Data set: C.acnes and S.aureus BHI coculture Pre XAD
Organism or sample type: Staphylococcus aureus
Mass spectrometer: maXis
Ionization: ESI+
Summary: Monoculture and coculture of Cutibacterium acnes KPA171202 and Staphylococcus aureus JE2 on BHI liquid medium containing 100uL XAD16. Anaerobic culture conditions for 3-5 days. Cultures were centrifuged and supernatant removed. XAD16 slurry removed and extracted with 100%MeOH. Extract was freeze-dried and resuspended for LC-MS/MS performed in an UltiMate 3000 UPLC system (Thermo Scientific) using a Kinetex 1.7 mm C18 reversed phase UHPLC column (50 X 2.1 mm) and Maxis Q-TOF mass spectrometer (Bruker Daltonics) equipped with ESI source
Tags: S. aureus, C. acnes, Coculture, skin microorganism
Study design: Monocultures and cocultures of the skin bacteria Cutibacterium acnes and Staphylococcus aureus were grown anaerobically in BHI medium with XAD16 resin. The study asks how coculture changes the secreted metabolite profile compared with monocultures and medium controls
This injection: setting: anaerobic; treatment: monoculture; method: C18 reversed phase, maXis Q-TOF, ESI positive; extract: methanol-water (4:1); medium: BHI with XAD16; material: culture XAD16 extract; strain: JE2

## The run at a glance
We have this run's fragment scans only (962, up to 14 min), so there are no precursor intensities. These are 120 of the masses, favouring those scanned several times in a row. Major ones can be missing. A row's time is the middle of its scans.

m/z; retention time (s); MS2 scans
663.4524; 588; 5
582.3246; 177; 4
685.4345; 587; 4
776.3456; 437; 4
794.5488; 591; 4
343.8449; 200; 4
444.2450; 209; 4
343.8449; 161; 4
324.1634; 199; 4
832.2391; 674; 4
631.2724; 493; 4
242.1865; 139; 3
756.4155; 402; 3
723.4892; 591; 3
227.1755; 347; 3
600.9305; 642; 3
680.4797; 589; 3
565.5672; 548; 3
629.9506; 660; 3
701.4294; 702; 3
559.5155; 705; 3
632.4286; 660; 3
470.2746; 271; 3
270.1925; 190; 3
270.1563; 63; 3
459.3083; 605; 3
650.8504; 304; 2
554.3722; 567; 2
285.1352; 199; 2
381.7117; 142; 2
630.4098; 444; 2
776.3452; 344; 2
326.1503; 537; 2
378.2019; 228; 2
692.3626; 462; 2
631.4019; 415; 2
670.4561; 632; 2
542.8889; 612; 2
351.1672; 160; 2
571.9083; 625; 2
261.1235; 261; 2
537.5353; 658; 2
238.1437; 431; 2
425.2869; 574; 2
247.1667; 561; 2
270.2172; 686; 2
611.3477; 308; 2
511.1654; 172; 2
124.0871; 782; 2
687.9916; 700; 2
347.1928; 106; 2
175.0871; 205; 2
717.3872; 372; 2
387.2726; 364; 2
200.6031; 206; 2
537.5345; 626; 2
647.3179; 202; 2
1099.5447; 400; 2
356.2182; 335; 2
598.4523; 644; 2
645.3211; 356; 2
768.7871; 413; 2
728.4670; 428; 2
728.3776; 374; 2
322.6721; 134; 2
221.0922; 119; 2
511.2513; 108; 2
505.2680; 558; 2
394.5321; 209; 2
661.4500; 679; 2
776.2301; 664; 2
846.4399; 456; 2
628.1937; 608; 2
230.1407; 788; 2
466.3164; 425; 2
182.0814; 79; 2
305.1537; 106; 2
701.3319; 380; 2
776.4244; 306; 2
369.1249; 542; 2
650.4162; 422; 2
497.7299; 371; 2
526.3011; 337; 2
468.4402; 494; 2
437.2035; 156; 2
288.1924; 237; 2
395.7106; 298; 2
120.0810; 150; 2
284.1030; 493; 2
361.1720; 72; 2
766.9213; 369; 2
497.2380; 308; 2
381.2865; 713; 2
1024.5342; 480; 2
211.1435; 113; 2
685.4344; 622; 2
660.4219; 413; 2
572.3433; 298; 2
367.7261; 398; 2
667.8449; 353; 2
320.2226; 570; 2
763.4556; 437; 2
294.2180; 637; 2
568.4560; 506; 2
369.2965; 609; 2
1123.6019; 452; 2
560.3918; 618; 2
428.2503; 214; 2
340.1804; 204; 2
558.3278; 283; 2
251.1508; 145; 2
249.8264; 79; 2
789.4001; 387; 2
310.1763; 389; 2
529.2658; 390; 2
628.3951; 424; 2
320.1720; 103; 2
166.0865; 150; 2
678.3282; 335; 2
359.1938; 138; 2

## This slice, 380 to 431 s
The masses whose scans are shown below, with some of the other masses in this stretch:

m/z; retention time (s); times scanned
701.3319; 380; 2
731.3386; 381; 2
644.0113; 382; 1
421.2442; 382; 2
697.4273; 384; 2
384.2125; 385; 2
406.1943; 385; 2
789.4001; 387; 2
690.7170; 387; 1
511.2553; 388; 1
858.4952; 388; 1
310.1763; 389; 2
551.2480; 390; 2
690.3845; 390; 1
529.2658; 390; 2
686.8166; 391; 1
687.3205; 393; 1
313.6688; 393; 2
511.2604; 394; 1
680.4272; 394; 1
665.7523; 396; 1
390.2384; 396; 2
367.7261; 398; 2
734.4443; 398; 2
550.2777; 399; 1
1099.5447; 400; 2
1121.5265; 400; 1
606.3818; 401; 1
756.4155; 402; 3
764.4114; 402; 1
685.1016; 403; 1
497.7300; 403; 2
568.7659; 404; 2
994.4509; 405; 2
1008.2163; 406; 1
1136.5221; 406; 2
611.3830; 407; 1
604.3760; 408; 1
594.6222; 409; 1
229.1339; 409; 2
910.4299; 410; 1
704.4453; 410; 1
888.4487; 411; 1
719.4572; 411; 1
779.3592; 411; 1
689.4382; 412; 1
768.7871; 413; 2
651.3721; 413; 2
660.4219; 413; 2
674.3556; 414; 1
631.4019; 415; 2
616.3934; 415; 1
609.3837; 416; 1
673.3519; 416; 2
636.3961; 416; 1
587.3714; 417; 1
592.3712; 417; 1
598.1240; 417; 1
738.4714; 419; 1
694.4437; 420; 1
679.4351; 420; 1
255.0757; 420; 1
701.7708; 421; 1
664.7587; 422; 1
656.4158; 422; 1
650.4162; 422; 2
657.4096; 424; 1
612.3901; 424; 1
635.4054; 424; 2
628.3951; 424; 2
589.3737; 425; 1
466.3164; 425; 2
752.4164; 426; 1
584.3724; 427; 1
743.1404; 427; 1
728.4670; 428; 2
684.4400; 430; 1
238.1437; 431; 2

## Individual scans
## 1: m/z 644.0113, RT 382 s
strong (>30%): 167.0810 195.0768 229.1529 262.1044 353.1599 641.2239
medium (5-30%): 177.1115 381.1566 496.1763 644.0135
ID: Formula: undetermined. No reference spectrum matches.

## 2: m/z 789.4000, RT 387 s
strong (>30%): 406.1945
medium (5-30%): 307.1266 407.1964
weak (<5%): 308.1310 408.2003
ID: Tentative composition C36H58N6NaO12+.

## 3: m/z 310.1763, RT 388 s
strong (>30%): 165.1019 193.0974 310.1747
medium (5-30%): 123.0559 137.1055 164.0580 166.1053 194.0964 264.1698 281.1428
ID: Ion C15H24N3O4+, likely [M+H]+ of C15H23N3O4; structure open.
Annotated peaks:
- 123.0559 C6H7N2O+
- 164.0580 C8H8N2O2+•
- 165.1019 C9H13N2O+
- 193.0974 C10H13N2O2+
- 194.0964 C14H12N+
- 264.1698 C14H22N3O2+ loss of CH2O2
- 310.1747 C15H24N3O4+ (precursor)

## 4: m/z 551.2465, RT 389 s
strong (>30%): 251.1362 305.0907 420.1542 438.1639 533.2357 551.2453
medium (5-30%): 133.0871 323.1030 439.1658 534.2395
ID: Precursor loses H2O to 533.2357. Candidate ion formulas, none certain: C27H36N4NaO7+ 0.21. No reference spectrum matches.

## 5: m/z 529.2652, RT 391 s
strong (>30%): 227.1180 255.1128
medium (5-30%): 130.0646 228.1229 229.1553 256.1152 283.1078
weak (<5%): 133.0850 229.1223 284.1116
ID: Tentative composition C27H37N4O7+. This ion alone may not settle the call.
Annotated peaks:
- 130.0646 C9H8N+
- 227.1180 C14H15N2O+
- 229.1553 C11H21N2O3+
- 255.1128 C15H15N2O2+
- 283.1078 C16H15N2O3+

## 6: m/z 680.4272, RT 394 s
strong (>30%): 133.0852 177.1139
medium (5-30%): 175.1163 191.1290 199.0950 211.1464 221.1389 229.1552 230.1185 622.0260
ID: Tentative composition C30H66NO13S+.
Annotated peaks:
- 133.0852 C6H13O3+
- 175.1163 C9H19OS+
- 177.1139 C11H15NO+•
- 191.1290 C9H19O4+
- 221.1389 C10H21O5+
- 230.1185 C14H16NO2+

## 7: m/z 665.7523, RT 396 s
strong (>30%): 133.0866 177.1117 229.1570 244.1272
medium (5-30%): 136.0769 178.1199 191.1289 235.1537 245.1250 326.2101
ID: Low-mass fragments fit 133.0866 C6H13O3+. Possible markers: 133.0866 (polyethylene glycol unit). Formula: undetermined. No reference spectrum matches.

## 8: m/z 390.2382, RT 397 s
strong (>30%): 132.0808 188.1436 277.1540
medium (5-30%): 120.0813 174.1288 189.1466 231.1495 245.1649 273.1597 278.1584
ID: Tentative composition C21H32N3O4+.
Annotated peaks:
- 120.0813 C8H10N+
- 132.0808 C9H10N+
- 174.1288 C12H16N+
- 188.1436 C13H18N+
- 231.1495 C14H19N2O+
- 245.1649 C15H21N2O+
- 273.1597 C16H21N2O2+
- 277.1540 C15H21N2O3+

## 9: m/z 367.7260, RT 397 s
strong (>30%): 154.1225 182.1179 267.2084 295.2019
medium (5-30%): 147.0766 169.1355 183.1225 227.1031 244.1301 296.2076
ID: Low-mass fragments fit 147.0766 C5H11N2O3+. Formula: undetermined. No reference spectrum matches.

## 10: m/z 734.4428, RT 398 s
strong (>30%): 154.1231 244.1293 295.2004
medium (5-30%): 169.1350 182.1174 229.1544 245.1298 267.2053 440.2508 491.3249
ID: Ion C36H60N7O9+, likely [M+H]+ of C36H59N7O9; structure open.
Annotated peaks:
- 154.1231 C9H16NO+
- 182.1174 C10H16NO2+
- 229.1544 C11H21N2O3+
- 440.2508 C20H34N5O6+

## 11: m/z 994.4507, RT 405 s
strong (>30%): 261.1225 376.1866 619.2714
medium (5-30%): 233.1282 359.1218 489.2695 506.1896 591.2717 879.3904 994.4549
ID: Tentative composition C47H64N9O15+.
Annotated peaks:
- 233.1282 C13H17N2O2+
- 994.4549 C47H64N9O15+ (precursor)

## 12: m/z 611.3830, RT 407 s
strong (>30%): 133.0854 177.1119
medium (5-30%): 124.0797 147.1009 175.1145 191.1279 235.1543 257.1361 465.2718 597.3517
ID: [M+H]+ of C30H58O10S; a weak lead is CCCCCCCCC=CCCCCCCCCOCCOCCOCCOCCOCCOC(=O)CS(=O)(=O)O or something close to it. This scan alone may not settle the call.
Annotated peaks:
- 133.0854 C6H13O3+
- 147.1009 C7H15O3+
- 175.1145 C9H19OS+
- 177.1119 C8H17O4+
- 191.1279 C9H19O4+
- 235.1543 C11H23O5+
- 257.1361 C17H21S+
- 465.2718 C22H41O10+

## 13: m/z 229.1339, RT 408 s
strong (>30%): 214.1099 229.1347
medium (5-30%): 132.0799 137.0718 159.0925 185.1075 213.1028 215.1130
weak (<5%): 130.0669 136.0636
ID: Likely Aureusimine B, CC(C)c1ncc(Cc2ccccc2)[nH]c1=O (C14H16N2O, [M+H]+).
Candidates for C14H16N2O [M+H]+, with the chance of each:
- Aureusimine B, CC(C)c1ncc(Cc2ccccc2)[nH]c1=O: 0.71
- other: 0.29
Annotated peaks:
- 132.0799 C9H10N+ loss of C5H7NO
- 137.0718 C7H9N2O+ (piece *c1cnc(C(C)C)c(=O)[nH]1)
- 159.0925 C10H11N2+ loss of C4H6O
- 185.1075 C12H13N2+ loss of C2H4O
- 213.1028 C13H13N2O+ loss of CH4
- 214.1099 C13H14N2O+•
- 229.1347 C14H17N2O+ (precursor)

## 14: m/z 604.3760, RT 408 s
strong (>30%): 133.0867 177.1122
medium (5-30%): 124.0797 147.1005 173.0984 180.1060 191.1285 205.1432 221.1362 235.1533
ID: Low-mass fragments fit 133.0867 C6H13O3+. Possible markers: 133.0867 (polyethylene glycol unit). Formula: undetermined. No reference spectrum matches.

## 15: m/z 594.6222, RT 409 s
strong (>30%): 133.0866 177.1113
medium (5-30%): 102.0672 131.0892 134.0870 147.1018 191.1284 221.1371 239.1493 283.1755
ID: Low-mass fragments fit 133.0866 C6H13O3+. Possible markers: 133.0866 (polyethylene glycol unit). Formula: undetermined. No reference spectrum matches.

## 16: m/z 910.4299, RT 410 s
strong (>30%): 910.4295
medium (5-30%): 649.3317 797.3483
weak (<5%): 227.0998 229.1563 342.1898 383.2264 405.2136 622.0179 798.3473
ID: Formula: undetermined. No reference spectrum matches.

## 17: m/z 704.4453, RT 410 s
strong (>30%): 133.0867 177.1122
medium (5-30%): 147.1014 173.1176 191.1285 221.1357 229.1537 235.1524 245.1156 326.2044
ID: Low-mass fragments fit 133.0867 C6H13O3+. Possible markers: 133.0867 (polyethylene glycol unit). Formula: undetermined. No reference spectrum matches.

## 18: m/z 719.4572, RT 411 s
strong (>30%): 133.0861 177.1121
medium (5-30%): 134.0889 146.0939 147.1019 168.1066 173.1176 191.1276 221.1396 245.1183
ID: Formula: undetermined. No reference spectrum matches.

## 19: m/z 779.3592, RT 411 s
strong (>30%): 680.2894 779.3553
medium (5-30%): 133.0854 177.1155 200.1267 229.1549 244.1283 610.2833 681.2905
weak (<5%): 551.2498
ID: Tentative composition C37H52N6NaO11+. This ion alone may not settle the call.
Annotated peaks:
- 177.1155 C11H15NO+•
- 200.1267 C8H19NNaO3+
- 229.1549 C11H21N2O3+
- 610.2833 C29H41N5NaO8+
- 779.3553 C37H52N6NaO11+ (precursor)

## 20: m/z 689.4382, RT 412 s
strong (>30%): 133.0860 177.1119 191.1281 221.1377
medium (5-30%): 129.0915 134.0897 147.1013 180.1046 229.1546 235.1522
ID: Low-mass fragments fit 129.0915 C7H13O2+. Formula: undetermined. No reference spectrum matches.

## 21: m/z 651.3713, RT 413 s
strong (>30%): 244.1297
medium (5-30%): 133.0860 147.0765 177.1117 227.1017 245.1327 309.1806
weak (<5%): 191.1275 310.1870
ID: Tentative composition C31H51N6O9+. This ion alone may not settle the call.
Annotated peaks:
- 147.0765 C5H11N2O3+
- 244.1297 C10H18N3O4+

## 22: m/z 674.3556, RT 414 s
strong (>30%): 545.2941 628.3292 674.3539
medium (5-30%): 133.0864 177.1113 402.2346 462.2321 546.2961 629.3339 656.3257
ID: Ion C31H50N6NaO9+, likely [M+Na]+ of C31H50N6O9; structure open. The selected precursor is its M+1 isotope peak.

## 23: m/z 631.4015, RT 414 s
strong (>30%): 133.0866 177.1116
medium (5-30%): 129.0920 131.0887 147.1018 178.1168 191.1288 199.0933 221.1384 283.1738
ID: Low-mass fragments fit 133.0866 C6H13O3+, 129.0920 C7H13O2+. Possible markers: 133.0866 (polyethylene glycol unit). Formula: undetermined. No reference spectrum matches.

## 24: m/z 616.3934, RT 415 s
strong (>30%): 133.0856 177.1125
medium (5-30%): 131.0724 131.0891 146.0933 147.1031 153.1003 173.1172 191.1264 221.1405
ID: Tentative composition C28H58NO13+. The call may need more than this one scan.
Annotated peaks:
- 133.0856 C6H13O3+
- 173.1172 C9H17O3+
- 177.1125 C8H17O4+
- 221.1405 C13H19NO2+•

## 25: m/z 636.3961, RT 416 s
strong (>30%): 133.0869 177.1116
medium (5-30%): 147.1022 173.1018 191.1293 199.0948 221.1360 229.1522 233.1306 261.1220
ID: Low-mass fragments fit 147.1022 C7H15O3+, 133.0869 C6H13O3+. Possible markers: 133.0869 (polyethylene glycol unit). Formula: undetermined. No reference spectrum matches.

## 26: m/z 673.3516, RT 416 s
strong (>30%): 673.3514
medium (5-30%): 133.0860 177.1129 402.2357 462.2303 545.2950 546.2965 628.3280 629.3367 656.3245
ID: Ion C31H50N6NaO9+, likely [M+Na]+ of C31H50N6O9; structure open.
Annotated peaks:
- 629.3367 C30H48N5NaO8+•
- 656.3245 C31H47N5NaO9+ loss of NH3
- 673.3514 C31H50N6NaO9+ (precursor)

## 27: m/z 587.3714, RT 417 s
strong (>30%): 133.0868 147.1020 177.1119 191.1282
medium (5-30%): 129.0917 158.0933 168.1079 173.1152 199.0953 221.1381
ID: Low-mass fragments fit 147.1020 C7H15O3+, 133.0868 C6H13O3+, 129.0917 C7H13O2+. Possible markers: 133.0868 (polyethylene glycol unit). Formula: undetermined. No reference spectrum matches.

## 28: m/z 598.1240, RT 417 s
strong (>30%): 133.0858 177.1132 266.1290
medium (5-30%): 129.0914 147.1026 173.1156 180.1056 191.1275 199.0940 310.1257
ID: Low-mass fragments fit 147.1026 C7H15O3+, 129.0914 C7H13O2+. Formula: undetermined. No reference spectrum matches.

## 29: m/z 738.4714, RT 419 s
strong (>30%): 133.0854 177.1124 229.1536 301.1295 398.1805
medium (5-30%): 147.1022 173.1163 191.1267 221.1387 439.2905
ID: Low-mass fragments fit 147.1022 C7H15O3+. Formula: undetermined. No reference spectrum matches.

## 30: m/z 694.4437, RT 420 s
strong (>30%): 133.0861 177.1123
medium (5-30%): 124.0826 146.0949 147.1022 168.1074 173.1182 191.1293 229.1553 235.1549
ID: Low-mass fragments fit 173.1182 C9H17O3+, 147.1022 C7H15O3+. Formula: undetermined. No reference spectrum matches.

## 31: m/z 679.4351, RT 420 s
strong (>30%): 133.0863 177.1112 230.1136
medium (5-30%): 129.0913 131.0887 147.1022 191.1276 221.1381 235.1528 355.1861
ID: Low-mass fragments fit 147.1022 C7H15O3+. Formula: undetermined. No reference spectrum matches.

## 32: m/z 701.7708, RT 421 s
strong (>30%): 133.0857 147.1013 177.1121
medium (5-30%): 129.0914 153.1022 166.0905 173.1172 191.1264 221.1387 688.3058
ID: Low-mass fragments fit 129.0914 C7H13O2+. Formula: undetermined. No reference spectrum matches.

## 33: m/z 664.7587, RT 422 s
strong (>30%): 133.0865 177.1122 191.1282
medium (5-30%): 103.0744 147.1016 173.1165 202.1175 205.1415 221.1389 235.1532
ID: Low-mass fragments fit 133.0865 C6H13O3+. Possible markers: 133.0865 (polyethylene glycol unit). Formula: undetermined. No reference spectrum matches.

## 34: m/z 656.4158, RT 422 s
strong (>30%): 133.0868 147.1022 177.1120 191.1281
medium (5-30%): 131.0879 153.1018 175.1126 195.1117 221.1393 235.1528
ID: Low-mass fragments fit 147.1022 C7H15O3+, 133.0868 C6H13O3+. Possible markers: 133.0868 (polyethylene glycol unit). Formula: undetermined. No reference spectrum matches.

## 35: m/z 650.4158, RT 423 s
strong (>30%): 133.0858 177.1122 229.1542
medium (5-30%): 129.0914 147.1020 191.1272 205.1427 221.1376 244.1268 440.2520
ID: Low-mass fragments fit 147.1020 C7H15O3+. Formula: undetermined. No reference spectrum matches.

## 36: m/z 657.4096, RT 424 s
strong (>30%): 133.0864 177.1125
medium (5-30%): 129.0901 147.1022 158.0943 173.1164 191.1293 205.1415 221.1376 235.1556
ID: Low-mass fragments fit 147.1022 C7H15O3+, 133.0864 C6H13O3+. Possible markers: 133.0864 (polyethylene glycol unit). Formula: undetermined. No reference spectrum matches.

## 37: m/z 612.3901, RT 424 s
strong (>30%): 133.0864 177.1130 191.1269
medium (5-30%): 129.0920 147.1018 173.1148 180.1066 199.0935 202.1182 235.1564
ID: Low-mass fragments fit 133.0864 C6H13O3+, 129.0920 C7H13O2+. Possible markers: 133.0864 (polyethylene glycol unit). Formula: undetermined. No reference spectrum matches.

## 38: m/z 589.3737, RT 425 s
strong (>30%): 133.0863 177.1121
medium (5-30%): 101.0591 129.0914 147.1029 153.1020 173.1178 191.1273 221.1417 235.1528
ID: Low-mass fragments fit 173.1178 C9H17O3+, 129.0914 C7H13O2+. Formula: undetermined. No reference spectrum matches.

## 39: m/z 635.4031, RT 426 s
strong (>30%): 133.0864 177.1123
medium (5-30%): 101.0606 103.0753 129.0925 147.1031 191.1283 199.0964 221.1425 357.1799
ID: Low-mass fragments fit 133.0864 C6H13O3+, 101.0606 C5H9O2+. Possible markers: 133.0864 (polyethylene glycol unit). Formula: undetermined. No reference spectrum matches.

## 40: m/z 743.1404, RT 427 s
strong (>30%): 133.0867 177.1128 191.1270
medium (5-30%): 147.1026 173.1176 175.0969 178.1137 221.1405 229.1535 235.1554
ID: Low-mass fragments fit 147.1026 C7H15O3+, 133.0867 C6H13O3+. Possible markers: 133.0867 (polyethylene glycol unit). Formula: undetermined. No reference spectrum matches.

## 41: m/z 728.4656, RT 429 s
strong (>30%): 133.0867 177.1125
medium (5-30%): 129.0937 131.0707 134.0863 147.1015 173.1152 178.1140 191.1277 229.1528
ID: Low-mass fragments fit 133.0867 C6H13O3+, 131.0707 C6H11O3+. Possible markers: 133.0867 (polyethylene glycol unit). Formula: undetermined. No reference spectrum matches.

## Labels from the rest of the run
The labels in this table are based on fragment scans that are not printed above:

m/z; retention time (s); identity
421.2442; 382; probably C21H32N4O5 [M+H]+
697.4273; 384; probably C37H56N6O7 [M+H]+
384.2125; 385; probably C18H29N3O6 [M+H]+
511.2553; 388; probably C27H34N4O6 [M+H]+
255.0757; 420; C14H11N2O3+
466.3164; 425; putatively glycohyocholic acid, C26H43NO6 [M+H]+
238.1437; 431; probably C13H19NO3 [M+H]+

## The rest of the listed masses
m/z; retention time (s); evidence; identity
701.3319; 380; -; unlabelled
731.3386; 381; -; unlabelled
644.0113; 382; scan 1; unlabelled
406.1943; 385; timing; probably [M+Na]+ of the molecule that gives 384.2125 (C18H29N3O6)
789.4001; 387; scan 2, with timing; probably [2M+Na]+ of the molecule that gives 384.2125 (C18H29N3O6)
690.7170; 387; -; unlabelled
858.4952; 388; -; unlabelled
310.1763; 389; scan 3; probably C15H23N3O4 [M+H]+
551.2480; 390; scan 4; unlabelled
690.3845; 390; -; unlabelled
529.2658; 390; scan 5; tentatively C27H37N4O7+
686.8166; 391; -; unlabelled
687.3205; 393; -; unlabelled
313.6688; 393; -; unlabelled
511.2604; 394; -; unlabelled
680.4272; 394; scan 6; tentatively C30H66NO13S+
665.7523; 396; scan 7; unlabelled
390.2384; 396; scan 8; tentatively C21H32N3O4+
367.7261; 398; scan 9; unlabelled
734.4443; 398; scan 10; probably C36H59N7O9 [M+H]+
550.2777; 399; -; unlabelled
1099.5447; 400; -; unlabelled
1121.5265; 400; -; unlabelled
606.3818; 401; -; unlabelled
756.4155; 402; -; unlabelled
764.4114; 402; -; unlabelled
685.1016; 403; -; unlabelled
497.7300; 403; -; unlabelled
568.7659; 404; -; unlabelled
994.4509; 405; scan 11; tentatively C47H64N9O15+
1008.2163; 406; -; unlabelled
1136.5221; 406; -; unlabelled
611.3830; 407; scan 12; tentatively CCCCCCCCC=CCCCCCCCCOCCOCCOCCOCCOCCOC(=O)CS(=O)(=O)O or an isomer, C30H58O10S [M+H]+, usually a lab contaminant
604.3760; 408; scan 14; unlabelled
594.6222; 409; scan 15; unlabelled
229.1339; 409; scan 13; likely Aureusimine B, C14H16N2O [M+H]+
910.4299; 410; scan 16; unlabelled
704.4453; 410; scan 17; unlabelled
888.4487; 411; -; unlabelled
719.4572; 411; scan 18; unlabelled
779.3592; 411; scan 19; tentatively C37H52N6NaO11+
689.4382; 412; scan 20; unlabelled
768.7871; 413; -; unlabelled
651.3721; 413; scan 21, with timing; probably [M+H]+ of the molecule that gives 673.3519 (C31H50N6O9)
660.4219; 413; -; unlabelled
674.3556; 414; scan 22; perhaps an isotope peak of C31H50N6NaO9+
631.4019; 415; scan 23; unlabelled
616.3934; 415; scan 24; tentatively C28H58NO13+
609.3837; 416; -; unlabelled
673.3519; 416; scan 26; probably C31H50N6O9 [M+Na]+
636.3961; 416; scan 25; unlabelled
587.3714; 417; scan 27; unlabelled
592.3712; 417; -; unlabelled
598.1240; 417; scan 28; unlabelled
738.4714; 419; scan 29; unlabelled
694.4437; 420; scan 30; unlabelled
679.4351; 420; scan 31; unlabelled
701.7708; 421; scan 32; unlabelled
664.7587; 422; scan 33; unlabelled
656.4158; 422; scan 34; unlabelled
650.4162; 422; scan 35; unlabelled
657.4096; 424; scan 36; unlabelled
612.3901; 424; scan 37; unlabelled
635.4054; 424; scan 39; unlabelled
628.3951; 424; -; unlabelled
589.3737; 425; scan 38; unlabelled
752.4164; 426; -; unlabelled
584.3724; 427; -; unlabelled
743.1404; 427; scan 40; unlabelled
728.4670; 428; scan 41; unlabelled
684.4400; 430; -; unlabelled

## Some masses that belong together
- At 385 s, 3 masses probably come from one molecule, C18H29N3O6: 384.2125 [M+H]+, 406.1943 [M+Na]+ and 789.4001 [2M+Na]+.
- At 416 s, 2 masses probably come from one molecule, C31H50N6O9: 673.3519 [M+Na]+ and 651.3721 [M+H]+.